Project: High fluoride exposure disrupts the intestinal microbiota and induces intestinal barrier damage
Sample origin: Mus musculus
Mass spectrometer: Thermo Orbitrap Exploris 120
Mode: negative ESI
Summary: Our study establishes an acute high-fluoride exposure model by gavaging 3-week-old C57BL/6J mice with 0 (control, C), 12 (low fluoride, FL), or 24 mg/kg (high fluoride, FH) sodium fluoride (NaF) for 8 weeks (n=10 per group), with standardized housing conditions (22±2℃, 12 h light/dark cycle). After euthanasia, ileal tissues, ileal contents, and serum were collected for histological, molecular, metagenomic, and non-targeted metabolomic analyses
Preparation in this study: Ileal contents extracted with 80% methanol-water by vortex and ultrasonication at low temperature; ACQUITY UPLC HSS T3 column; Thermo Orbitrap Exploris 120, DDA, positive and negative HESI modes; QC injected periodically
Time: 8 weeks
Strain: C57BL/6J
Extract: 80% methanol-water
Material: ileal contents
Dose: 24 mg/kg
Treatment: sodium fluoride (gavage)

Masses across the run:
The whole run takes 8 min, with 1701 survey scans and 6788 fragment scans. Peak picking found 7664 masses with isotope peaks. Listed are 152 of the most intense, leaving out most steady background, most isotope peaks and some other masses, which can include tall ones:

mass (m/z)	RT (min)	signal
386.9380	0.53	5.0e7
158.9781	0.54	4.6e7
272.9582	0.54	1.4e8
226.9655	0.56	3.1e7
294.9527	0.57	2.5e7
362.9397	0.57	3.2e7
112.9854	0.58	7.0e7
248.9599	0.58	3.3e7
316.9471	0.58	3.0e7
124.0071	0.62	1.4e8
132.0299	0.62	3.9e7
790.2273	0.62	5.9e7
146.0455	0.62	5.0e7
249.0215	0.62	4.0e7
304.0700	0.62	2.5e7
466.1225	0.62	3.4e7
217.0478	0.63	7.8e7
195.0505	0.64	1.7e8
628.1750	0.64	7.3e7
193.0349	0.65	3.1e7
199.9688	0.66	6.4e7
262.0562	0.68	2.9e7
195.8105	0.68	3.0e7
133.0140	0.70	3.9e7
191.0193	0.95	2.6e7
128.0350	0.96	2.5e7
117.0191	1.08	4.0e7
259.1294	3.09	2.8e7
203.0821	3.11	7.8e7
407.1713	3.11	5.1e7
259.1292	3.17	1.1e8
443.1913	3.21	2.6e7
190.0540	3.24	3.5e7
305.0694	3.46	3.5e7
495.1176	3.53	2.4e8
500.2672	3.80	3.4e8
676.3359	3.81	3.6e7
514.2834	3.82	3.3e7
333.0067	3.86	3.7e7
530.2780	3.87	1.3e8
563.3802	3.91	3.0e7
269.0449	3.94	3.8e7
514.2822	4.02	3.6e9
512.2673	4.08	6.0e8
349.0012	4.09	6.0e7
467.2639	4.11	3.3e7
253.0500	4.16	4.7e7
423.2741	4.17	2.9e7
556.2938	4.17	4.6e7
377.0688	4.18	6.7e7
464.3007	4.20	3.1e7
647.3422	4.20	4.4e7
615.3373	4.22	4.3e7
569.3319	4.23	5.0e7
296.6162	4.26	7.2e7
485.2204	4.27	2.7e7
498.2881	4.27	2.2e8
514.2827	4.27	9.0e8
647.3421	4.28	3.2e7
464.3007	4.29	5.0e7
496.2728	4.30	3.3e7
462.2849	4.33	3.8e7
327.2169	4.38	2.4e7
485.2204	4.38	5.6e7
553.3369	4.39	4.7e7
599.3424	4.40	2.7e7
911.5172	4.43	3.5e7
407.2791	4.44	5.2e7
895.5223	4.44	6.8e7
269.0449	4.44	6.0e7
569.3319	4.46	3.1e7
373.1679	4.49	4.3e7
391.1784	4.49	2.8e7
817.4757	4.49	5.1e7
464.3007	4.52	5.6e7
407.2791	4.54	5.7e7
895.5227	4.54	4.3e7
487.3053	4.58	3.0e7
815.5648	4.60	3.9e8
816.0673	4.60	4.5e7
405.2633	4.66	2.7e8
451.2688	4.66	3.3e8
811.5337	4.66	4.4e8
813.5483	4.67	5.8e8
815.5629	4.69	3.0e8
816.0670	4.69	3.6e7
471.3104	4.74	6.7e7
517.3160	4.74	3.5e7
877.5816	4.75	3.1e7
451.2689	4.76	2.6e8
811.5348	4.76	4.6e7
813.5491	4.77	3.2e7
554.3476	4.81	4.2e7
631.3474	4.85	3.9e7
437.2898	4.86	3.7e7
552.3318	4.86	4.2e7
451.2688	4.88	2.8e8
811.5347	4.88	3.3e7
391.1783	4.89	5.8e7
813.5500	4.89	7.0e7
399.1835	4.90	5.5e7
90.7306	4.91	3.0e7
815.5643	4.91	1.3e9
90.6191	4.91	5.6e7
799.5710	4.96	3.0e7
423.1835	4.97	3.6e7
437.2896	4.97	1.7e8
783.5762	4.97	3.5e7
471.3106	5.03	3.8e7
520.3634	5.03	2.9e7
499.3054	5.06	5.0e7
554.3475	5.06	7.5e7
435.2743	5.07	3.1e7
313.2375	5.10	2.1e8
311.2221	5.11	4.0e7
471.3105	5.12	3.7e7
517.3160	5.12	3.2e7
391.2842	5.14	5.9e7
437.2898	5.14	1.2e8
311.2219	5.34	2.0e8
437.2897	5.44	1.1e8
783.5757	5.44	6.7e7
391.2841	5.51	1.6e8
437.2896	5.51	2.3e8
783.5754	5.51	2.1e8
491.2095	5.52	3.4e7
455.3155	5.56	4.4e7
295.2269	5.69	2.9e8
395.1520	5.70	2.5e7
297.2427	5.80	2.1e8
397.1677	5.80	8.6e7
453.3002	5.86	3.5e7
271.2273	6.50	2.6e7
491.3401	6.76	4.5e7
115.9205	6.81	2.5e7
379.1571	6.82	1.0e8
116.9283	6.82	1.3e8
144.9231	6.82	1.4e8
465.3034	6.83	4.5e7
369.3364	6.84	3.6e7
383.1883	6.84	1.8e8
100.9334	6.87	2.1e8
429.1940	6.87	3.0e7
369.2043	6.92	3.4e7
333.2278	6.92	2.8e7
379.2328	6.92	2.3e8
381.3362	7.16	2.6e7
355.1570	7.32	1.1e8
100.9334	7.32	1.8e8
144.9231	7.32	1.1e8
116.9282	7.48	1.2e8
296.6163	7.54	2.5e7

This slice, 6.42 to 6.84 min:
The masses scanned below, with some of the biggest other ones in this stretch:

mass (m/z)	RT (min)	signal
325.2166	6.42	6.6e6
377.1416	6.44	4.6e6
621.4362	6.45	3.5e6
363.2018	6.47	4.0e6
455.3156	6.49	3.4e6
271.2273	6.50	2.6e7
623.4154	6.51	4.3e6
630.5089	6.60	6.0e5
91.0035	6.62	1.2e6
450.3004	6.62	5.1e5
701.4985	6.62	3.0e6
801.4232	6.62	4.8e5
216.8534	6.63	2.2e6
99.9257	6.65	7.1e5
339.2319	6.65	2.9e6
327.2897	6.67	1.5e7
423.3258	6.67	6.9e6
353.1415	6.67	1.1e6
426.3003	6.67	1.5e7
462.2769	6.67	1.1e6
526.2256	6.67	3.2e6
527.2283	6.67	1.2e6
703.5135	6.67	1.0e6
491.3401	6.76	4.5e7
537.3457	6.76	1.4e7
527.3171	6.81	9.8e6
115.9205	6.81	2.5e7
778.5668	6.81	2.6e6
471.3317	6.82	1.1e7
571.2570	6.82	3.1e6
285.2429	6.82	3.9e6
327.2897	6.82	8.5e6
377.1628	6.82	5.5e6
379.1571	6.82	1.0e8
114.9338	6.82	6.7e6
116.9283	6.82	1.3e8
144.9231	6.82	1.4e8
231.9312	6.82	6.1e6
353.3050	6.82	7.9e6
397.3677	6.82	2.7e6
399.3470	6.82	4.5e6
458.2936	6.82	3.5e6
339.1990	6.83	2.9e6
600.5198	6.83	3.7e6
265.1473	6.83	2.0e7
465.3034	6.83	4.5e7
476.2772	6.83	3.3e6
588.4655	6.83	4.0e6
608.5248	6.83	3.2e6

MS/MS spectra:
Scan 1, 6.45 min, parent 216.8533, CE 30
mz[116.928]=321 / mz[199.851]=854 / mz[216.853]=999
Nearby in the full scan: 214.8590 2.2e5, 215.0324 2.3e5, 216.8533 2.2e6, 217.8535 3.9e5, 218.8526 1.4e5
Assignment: Reads as inorganic or metal-containing ion. (p = 0.80)

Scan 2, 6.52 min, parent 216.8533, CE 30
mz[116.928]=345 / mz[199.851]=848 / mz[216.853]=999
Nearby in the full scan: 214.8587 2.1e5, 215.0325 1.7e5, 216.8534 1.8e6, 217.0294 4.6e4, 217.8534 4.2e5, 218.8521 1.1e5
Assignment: Reads as inorganic or metal-containing ion. (p = 0.80)

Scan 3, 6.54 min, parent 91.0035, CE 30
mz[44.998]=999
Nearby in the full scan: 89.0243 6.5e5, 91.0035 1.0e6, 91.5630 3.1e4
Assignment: The ion is C2H3O4-. A better scan would help confirm this. (p = 0.95).
Fragment ions:
44.998: CHO2- (CH2O2 lost)

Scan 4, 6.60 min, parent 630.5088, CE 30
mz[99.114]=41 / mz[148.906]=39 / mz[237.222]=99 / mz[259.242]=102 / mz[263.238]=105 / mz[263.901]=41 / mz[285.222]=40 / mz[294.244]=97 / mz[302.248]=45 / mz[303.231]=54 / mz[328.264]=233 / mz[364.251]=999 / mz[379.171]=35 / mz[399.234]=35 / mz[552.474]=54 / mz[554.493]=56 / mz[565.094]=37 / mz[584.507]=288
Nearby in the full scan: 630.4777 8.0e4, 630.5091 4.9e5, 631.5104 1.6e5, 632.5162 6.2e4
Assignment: The ion is C39H68NO5-.

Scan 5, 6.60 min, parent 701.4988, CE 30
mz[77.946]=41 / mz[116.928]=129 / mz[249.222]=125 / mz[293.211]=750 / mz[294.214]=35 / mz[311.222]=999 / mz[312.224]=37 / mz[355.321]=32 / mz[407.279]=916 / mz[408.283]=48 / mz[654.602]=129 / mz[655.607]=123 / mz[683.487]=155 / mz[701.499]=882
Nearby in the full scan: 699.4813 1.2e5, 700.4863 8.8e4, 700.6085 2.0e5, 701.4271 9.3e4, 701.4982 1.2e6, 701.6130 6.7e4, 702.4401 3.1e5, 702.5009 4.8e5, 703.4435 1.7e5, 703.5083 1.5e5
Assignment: Tentative composition C42H69O8-. (p = 0.82). Class: Steroids and steroid derivatives.
Fragment ions:
249.222: C17H29O-
293.211: C18H29O3-
311.222: C18H31O4-
407.279: C24H39O5-
683.487: C42H67O7- (H2O lost)
701.499: C42H69O8- (precursor)

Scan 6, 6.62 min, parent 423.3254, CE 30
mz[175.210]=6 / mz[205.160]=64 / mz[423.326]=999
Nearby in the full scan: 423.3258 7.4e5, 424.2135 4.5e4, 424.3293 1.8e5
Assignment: Likely formula C29H44O2 ([M-H]-, ion C29H43O2-). A better scan would help confirm this. (p = 0.84).
Fragment ions:
205.160: C14H21O-
423.326: C29H43O2- (precursor)

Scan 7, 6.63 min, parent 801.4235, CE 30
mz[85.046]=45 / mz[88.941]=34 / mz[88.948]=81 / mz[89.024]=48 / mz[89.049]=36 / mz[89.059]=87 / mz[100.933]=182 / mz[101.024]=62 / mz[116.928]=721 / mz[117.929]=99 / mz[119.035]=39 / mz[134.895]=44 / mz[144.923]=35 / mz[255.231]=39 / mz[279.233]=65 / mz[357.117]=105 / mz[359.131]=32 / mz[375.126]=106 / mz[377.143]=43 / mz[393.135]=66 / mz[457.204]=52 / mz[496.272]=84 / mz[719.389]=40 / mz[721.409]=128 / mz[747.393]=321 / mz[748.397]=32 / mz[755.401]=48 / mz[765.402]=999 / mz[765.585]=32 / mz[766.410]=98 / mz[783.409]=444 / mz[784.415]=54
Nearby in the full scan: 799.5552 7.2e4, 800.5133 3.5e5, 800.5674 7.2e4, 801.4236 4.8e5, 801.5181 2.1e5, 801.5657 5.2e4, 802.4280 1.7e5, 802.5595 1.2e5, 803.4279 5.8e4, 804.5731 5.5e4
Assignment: Losses from the precursor: 2 H2O to 765.402, 3 H2O to 747.393. Low-mass fragments fit 101.024 C4H5O3-. No formula scored well. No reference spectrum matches.

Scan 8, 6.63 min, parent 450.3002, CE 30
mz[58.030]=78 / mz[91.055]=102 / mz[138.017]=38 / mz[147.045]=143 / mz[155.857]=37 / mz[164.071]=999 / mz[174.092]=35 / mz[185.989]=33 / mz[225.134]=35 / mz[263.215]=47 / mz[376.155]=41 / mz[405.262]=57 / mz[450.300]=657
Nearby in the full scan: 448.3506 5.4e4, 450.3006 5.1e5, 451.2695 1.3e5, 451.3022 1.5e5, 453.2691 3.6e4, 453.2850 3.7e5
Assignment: Tentatively the lipid FA 20:4 amide of phenylalanine (C29H41NO3, [M-H]-). (p = 0.60).
Fragment ions:
58.030: C2H4NO-
91.055: C7H7-
147.045: C9H7O2-
164.071: C9H10NO2-
450.300: C29H40NO3- (precursor)

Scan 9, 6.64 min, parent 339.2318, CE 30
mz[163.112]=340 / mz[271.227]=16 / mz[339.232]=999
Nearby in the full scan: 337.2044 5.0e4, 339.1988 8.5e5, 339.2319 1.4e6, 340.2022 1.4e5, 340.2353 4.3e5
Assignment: Likely formula C23H32O2 ([M-H]-, ion C23H31O2-). (p = 0.75). Class: Benzene and substituted derivatives. A better scan would help confirm this.
Possible structures for C23H32O2 [M-H]- (probability):
35% 2,2`-Methylenebis(6-tert-butyl-p-cresol), Cc1cc(Cc2cc(C)cc(C(C)(C)C)c2O)c(O)c(C(C)(C)C)c1
4% Cc1ccc(Cc2ccc(C)c(C(C)(C)C)c2O)c(O)c1C(C)(C)C
4% Cc1cc(O)c(C(C)(C)C)cc1Cc1cc(C(C)(C)C)c(O)cc1C
57% something else
Fragment ions:
163.112: C11H15O-
339.232: C23H31O2- (precursor)

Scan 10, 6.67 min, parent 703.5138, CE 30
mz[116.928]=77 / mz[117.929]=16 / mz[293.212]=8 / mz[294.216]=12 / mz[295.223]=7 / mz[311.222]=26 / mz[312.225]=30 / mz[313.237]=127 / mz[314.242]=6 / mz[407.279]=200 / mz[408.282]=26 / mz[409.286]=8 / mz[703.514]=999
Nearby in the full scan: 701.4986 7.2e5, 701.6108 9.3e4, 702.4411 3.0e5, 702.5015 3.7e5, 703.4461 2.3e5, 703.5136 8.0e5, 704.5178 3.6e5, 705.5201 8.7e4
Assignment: Likely formula C42H72O8 ([M-H]-, ion C42H71O8-). (p = 0.81). Class: Steroids and steroid derivatives.
Possible structures for C42H72O8 [M-H]- (probability):
11% CC(CCC(=O)O)C1CCC2C3C(O)CC4CC(OC(=O)CCCCCCCCCCCCCCCCC(=O)O)CCC4(C)C3CC(O)C12C (in silico)
7% CC(CCC(=O)OC(=O)CCCCCCCCCCCCCCCCC(=O)O)C1CCC2C3C(O)CC4CC(O)CCC4(C)C3CC(O)C12C (in silico)
82% something else
Fragment ions:
311.222: C18H31O4-
313.237: C18H33O4-
407.279: C24H39O5-
703.514: C42H71O8- (precursor)

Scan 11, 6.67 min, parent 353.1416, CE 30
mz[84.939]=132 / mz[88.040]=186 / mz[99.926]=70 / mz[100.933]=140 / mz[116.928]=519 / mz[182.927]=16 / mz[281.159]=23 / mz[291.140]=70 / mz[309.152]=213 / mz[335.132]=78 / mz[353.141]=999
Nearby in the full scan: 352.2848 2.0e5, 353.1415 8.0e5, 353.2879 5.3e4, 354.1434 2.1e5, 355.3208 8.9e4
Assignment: Losses from the precursor: H2O to 335.132, CO2 to 309.152. Low-mass fragments fit 88.040 C3H6NO2-. No formula scored well. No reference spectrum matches.

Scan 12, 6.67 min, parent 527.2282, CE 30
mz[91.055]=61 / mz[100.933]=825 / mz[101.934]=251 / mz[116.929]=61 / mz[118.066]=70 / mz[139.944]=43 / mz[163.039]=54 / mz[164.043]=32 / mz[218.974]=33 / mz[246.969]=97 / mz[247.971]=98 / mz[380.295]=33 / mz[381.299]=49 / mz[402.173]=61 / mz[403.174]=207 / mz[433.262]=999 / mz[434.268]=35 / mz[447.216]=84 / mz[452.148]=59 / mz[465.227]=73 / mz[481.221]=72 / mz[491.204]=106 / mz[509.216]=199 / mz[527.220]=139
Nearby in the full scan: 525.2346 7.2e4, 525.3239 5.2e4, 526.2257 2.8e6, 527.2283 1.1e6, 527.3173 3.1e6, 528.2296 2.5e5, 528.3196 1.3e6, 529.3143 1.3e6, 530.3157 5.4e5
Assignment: Low-mass fragments fit 118.066 C8H8N-, 91.055 C7H7-. No formula scored well. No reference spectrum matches. The spectrum may be mixed.

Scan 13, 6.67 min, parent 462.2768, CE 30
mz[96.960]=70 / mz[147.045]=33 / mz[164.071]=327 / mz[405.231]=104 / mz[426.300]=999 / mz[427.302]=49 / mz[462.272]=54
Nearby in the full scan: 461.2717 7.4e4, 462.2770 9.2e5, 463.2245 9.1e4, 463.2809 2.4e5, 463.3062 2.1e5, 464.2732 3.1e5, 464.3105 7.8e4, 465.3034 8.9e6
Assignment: Tentatively the lipid FA 18:2 amide of phenylalanine (C27H41NO3, [M+Cl]-). (p = 0.65).
Fragment ions:
164.071: C9H10NO2-
426.300: C27H40NO3- (HCl lost)
462.272: C27H41ClNO3- (precursor)

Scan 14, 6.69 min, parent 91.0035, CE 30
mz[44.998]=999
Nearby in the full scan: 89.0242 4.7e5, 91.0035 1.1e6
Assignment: The ion is C2H3O4-. A better scan would help confirm this. (p = 0.93).
Fragment ions:
44.998: CHO2- (CH2O2 lost)

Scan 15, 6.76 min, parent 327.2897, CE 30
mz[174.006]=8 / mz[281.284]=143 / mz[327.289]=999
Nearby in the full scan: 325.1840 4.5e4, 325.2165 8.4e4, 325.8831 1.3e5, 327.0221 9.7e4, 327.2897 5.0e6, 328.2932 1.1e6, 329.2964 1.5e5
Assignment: The ion is C20H39O3-. (p = 1.00).
Fragment ions:
281.284: C19H37O- (CH2O2 lost)
327.289: C20H39O3- (precursor)

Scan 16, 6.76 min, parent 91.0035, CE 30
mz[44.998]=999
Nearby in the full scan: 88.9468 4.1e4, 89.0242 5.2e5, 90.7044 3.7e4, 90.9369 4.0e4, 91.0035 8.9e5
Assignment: The ion is C2H3O4-. A better scan would help confirm this. (p = 0.92).
Fragment ions:
44.998: CHO2- (CH2O2 lost)

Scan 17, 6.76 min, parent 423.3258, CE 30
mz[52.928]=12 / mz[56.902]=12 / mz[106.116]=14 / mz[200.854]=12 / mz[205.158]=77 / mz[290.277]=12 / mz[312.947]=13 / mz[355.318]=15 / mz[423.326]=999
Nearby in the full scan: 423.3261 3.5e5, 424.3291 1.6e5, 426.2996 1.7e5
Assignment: Likely formula C29H44O2 ([M-H]-, ion C29H43O2-).

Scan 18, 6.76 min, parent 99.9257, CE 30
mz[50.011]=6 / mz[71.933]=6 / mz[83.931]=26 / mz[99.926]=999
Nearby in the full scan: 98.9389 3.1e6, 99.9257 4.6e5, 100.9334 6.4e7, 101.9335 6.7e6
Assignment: Reads as inorganic or metal-containing ion. (p = 0.80)

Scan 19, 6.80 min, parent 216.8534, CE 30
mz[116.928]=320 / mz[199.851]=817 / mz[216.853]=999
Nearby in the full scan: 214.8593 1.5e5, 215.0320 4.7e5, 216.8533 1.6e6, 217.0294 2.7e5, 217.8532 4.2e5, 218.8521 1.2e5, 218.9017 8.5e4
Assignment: Reads as inorganic or metal-containing ion. (p = 0.80)

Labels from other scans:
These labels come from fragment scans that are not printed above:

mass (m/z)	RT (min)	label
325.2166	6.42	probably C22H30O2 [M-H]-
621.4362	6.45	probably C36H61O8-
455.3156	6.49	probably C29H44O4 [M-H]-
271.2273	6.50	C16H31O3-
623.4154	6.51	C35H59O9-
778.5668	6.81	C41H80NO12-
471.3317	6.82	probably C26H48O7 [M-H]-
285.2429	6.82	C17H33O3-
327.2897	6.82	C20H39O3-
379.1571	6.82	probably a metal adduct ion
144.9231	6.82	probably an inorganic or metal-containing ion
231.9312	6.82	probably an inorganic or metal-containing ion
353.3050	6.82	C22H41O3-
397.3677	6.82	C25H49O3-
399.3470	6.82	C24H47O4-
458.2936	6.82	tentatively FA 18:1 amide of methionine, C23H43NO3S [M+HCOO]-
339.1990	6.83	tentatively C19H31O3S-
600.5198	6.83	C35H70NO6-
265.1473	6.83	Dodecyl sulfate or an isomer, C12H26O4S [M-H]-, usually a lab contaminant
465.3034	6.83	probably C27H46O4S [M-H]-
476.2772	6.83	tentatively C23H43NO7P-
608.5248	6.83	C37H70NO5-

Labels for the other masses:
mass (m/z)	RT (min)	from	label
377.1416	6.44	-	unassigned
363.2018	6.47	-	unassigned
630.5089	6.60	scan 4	probably C39H68NO5-
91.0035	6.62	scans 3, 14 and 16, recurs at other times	probably C2H3O4- (perhaps background, or a peak's tail)
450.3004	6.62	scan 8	tentatively FA 20:4 amide of phenylalanine, C29H41NO3 [M-H]-
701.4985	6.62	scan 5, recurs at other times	tentatively C42H69O8- (perhaps background, or a peak's tail)
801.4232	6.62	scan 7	unassigned
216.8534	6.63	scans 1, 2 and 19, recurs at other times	probably an inorganic or metal-containing ion (perhaps background, or a peak's tail)
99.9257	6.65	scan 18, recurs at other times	probably an inorganic or metal-containing ion (perhaps background, or a peak's tail)
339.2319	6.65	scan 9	probably C23H32O2 [M-H]-
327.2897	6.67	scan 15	C20H39O3-
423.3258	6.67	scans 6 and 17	probably C29H44O2 [M-H]-
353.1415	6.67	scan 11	unassigned
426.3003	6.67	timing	probably [M-H]- of the molecule that gives 462.2769 (tentatively FA 18:2 amide of phenylalanine)
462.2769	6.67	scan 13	tentatively FA 18:2 amide of phenylalanine, C27H41NO3 [M+Cl]-
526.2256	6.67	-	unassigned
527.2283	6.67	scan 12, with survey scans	probably an isotope peak of 526.2256
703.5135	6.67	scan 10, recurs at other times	probably C42H72O8 [M-H]- (perhaps background, or a peak's tail)
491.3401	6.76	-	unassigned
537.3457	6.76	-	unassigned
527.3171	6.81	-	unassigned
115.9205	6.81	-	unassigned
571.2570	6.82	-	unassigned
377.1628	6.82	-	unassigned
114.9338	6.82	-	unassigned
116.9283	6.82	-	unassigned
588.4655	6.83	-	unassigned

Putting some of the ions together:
- At 6.67 min, 2 masses probably come from one molecule, tentatively FA 18:2 amide of phenylalanine (C27H41NO3): 462.2769 [M+Cl]- and 426.3003 [M-H]-.